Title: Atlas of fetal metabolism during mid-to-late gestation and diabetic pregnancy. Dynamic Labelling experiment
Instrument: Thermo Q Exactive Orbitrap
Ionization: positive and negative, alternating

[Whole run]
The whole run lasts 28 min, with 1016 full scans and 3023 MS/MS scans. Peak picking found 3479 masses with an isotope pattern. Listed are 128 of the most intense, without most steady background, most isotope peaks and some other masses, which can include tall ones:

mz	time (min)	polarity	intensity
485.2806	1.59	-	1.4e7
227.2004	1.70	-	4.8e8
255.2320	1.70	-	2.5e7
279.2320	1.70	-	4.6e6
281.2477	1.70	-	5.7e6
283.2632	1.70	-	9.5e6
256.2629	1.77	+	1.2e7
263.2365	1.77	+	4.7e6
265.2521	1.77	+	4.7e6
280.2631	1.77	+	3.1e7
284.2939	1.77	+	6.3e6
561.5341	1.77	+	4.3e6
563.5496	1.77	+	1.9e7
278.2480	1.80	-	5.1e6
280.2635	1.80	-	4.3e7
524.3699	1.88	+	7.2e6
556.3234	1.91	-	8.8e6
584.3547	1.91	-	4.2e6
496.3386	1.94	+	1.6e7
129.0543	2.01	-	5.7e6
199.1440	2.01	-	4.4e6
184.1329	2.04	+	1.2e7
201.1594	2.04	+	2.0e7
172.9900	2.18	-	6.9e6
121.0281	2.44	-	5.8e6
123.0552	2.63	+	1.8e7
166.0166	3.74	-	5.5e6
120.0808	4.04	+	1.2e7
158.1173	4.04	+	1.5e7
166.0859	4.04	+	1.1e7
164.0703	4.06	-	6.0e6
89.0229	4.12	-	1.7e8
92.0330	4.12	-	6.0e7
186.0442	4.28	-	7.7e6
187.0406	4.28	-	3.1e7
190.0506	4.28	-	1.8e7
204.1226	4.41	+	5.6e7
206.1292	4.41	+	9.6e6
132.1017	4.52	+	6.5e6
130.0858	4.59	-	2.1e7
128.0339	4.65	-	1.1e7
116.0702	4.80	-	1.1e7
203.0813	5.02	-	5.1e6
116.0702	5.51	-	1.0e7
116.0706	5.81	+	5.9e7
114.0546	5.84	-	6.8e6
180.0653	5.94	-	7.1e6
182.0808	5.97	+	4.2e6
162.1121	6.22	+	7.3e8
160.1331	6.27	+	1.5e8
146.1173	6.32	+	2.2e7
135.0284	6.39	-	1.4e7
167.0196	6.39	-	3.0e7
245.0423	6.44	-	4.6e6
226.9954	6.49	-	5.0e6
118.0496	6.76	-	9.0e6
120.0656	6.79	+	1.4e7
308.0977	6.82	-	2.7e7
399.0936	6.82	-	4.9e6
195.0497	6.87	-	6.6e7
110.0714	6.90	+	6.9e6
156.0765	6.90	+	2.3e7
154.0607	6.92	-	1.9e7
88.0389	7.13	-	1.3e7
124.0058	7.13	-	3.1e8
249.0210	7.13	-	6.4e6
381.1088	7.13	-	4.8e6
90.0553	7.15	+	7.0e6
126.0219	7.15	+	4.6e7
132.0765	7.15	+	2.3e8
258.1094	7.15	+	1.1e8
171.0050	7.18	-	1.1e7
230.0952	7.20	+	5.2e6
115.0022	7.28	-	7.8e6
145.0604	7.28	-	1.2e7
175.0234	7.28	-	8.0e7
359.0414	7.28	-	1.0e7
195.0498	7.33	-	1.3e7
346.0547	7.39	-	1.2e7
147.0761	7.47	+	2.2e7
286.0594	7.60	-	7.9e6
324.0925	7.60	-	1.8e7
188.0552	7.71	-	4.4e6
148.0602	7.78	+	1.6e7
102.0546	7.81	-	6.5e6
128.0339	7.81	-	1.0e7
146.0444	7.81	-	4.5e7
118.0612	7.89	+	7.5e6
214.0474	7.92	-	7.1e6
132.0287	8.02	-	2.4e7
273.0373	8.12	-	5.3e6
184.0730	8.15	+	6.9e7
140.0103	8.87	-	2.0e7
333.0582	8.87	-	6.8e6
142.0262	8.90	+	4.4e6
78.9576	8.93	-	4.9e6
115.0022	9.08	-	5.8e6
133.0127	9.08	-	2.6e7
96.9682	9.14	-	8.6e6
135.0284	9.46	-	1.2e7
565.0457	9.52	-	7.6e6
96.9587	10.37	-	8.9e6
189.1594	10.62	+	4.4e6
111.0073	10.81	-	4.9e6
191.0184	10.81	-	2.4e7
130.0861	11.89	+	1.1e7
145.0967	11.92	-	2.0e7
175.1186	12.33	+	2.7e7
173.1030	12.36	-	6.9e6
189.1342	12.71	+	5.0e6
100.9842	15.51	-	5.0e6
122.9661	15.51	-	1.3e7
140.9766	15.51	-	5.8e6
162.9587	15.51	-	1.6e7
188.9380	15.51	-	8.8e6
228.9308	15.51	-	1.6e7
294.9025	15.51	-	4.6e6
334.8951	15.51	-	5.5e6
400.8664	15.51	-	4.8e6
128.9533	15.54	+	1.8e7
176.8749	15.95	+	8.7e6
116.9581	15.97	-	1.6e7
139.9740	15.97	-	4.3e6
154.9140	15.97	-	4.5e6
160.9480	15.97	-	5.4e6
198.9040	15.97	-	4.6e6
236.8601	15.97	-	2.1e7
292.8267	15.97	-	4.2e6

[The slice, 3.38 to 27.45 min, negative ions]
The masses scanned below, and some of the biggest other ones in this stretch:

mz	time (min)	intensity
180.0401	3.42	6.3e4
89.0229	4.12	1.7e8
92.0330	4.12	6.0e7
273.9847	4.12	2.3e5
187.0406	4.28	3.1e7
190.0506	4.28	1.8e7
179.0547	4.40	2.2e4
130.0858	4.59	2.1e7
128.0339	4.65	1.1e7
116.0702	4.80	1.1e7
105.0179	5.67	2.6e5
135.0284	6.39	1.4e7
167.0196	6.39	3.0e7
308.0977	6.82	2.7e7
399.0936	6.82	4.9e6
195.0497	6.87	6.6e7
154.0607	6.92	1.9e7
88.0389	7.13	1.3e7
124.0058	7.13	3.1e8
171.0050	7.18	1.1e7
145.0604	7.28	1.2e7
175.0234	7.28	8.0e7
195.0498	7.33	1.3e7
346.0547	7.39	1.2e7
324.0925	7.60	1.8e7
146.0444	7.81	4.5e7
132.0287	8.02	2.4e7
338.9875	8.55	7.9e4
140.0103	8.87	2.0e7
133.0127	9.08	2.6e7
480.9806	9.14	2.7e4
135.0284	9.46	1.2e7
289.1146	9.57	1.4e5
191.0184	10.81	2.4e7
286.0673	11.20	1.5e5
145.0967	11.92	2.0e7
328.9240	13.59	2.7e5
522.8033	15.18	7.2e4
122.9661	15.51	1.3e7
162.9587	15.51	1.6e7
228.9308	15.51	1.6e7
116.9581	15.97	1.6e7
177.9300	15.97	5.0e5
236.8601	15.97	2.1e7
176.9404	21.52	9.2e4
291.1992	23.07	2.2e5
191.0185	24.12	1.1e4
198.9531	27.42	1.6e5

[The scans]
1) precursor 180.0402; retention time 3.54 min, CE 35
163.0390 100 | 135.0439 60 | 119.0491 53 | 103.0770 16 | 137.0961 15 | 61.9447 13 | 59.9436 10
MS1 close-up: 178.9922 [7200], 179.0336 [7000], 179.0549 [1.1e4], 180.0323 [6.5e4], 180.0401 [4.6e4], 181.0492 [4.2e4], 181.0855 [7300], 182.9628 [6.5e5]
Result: Formula candidates: C7H6N3O3- 0.70. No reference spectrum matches. The spectrum may be mixed.

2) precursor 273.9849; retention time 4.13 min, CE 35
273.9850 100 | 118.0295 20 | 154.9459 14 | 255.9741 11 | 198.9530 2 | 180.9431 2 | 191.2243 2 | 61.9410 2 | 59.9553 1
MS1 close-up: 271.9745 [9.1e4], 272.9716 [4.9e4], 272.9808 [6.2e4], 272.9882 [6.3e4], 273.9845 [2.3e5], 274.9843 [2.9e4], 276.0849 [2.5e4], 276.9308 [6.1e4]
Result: Likely inorganic or metal-containing ion.

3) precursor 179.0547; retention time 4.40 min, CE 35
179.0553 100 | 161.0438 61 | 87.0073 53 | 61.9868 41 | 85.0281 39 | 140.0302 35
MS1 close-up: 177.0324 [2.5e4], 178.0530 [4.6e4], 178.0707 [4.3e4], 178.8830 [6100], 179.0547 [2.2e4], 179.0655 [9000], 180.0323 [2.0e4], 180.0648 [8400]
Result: Ion formula probably C6H11O6-.

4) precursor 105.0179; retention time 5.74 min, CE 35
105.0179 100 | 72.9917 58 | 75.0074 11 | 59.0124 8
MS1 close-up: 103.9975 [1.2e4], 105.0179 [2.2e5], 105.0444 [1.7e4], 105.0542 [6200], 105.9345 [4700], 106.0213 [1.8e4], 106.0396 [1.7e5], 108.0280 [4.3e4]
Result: Losses from the precursor: CH2O to 75.0074, CH4O to 72.9917, CH2O2 to 59.0124. Formula: undetermined. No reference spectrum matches.

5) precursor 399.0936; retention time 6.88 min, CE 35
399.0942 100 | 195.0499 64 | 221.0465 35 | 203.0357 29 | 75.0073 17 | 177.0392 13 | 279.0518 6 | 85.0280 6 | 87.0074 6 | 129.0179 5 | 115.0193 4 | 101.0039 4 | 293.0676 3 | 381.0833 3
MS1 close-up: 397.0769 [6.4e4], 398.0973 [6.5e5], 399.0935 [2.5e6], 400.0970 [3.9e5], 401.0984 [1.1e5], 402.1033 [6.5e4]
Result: Formula candidates: C18H15N4O7- 0.55. Top candidate: [M-H]- of C18H16N4O7. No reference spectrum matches.

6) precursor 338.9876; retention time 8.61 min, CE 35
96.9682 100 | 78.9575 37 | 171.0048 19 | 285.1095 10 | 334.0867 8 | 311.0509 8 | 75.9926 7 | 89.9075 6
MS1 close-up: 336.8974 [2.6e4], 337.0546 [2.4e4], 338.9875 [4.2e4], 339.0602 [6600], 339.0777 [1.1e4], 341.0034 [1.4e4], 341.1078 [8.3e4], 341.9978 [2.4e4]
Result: Likely formula C6H14O12P2 ([M-H]-, ion C6H13O12P2-).

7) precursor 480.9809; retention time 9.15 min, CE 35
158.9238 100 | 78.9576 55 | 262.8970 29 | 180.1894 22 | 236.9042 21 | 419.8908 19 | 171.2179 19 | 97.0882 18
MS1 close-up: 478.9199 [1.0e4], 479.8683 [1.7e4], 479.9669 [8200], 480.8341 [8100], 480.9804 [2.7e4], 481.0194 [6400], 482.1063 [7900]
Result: [M-H]- of C10H17N2O14P3; best candidate, uncertain: TTP, Cc1cn(C2CC(O)C(COP(=O)(O)OP(=O)(O)OP(=O)(O)O)O2)c(=O)[nH]c1=O. Some main peaks are unassigned, so the spectrum may be mixed.

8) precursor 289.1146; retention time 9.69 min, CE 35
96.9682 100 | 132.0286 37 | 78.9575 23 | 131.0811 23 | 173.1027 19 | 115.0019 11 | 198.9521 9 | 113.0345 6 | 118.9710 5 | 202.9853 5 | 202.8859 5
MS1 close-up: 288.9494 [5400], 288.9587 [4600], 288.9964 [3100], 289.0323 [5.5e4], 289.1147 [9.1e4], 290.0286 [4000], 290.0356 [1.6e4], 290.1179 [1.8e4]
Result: Ion formula probably C10H17N4O6-. Some main peaks are unassigned, so the spectrum may be mixed.

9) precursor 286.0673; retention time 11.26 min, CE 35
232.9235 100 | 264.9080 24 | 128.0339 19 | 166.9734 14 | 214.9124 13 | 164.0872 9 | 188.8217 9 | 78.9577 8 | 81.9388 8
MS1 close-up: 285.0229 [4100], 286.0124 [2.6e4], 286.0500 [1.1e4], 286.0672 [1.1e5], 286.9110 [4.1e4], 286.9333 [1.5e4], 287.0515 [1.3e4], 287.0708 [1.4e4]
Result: Ion formula probably C10H12N3O7-. Another ion of the same compound would help confirm this. Some main peaks are unassigned, so the spectrum may be mixed.

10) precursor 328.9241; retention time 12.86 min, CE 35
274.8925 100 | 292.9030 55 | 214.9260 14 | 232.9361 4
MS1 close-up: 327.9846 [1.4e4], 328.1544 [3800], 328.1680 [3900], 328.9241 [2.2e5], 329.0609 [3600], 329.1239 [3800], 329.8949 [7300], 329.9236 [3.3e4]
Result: Likely inorganic or metal-containing ion.

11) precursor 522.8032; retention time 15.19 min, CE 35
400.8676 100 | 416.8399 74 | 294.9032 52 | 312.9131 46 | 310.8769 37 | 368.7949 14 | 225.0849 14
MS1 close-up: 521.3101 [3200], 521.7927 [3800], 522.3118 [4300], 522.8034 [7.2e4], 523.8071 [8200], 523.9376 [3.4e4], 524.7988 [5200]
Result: Likely inorganic or metal-containing ion.

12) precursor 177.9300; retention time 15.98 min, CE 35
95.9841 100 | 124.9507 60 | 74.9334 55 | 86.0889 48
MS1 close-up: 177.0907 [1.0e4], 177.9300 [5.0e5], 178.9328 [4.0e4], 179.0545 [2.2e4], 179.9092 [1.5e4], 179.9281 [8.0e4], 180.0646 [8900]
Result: Likely inorganic or metal-containing ion.

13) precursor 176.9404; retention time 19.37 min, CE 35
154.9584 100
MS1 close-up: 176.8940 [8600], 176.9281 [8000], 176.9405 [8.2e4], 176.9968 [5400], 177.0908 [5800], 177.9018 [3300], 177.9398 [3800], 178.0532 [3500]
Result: Likely inorganic or metal-containing ion.

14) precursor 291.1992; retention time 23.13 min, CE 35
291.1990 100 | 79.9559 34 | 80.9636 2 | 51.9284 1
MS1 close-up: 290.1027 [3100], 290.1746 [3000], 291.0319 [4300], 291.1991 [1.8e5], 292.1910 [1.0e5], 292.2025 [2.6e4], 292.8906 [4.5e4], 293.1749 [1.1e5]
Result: Ion formula probably C15H31O3S-.

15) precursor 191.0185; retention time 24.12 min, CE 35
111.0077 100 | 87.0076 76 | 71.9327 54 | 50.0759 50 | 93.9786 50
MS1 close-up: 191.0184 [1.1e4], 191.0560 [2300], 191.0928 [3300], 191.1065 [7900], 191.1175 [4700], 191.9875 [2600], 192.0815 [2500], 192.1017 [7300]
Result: Ion formula probably C6H7O7-. The spectrum may be mixed.

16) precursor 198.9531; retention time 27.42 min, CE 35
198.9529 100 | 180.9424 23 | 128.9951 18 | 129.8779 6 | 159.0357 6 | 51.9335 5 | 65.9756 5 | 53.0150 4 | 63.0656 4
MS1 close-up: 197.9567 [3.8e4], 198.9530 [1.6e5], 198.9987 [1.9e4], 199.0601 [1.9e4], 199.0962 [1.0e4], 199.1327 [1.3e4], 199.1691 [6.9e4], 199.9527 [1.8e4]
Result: Losses from the precursor: H2O to 180.9424. Formula: undetermined. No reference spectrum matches.

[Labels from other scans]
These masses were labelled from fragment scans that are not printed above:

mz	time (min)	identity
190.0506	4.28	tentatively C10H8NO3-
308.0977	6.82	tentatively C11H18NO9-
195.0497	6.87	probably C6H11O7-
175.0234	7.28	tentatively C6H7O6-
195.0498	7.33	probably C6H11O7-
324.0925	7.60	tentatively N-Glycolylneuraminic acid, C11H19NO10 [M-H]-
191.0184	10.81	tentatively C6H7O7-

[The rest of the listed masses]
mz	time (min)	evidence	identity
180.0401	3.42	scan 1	unlabelled
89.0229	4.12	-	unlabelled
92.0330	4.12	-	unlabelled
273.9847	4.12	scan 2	probably an inorganic or metal-containing ion
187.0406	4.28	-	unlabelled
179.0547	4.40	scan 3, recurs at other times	tentatively C6H11O6- (perhaps background, or a peak's tail)
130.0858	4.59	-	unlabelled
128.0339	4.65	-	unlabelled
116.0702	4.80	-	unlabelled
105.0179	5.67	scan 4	unlabelled
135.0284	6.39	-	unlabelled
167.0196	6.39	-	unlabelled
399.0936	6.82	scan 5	unlabelled
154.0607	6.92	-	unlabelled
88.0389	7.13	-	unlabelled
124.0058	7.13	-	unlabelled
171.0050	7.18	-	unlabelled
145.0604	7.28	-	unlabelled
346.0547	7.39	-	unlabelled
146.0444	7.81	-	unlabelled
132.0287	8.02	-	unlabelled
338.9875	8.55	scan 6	probably C6H14O12P2 [M-H]-
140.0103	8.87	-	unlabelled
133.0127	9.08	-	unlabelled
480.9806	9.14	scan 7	tentatively TTP, C10H17N2O14P3 [M-H]- (the spectrum may be mixed)
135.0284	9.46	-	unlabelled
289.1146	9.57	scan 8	tentatively C10H17N4O6- (the spectrum may be mixed)
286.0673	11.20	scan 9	tentatively C10H12N3O7- (the spectrum may be mixed)
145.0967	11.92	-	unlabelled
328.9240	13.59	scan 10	probably an inorganic or metal-containing ion
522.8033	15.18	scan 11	probably an inorganic or metal-containing ion
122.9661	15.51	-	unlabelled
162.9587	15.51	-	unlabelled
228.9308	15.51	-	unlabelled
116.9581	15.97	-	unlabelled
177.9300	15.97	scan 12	probably an inorganic or metal-containing ion
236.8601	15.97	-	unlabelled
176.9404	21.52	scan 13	probably an inorganic or metal-containing ion
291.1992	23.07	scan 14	tentatively C15H31O3S-
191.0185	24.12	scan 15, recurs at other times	tentatively C6H7O7- (the spectrum may be mixed) (perhaps background, or a peak's tail)
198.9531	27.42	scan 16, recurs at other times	unlabelled (perhaps background, or a peak's tail)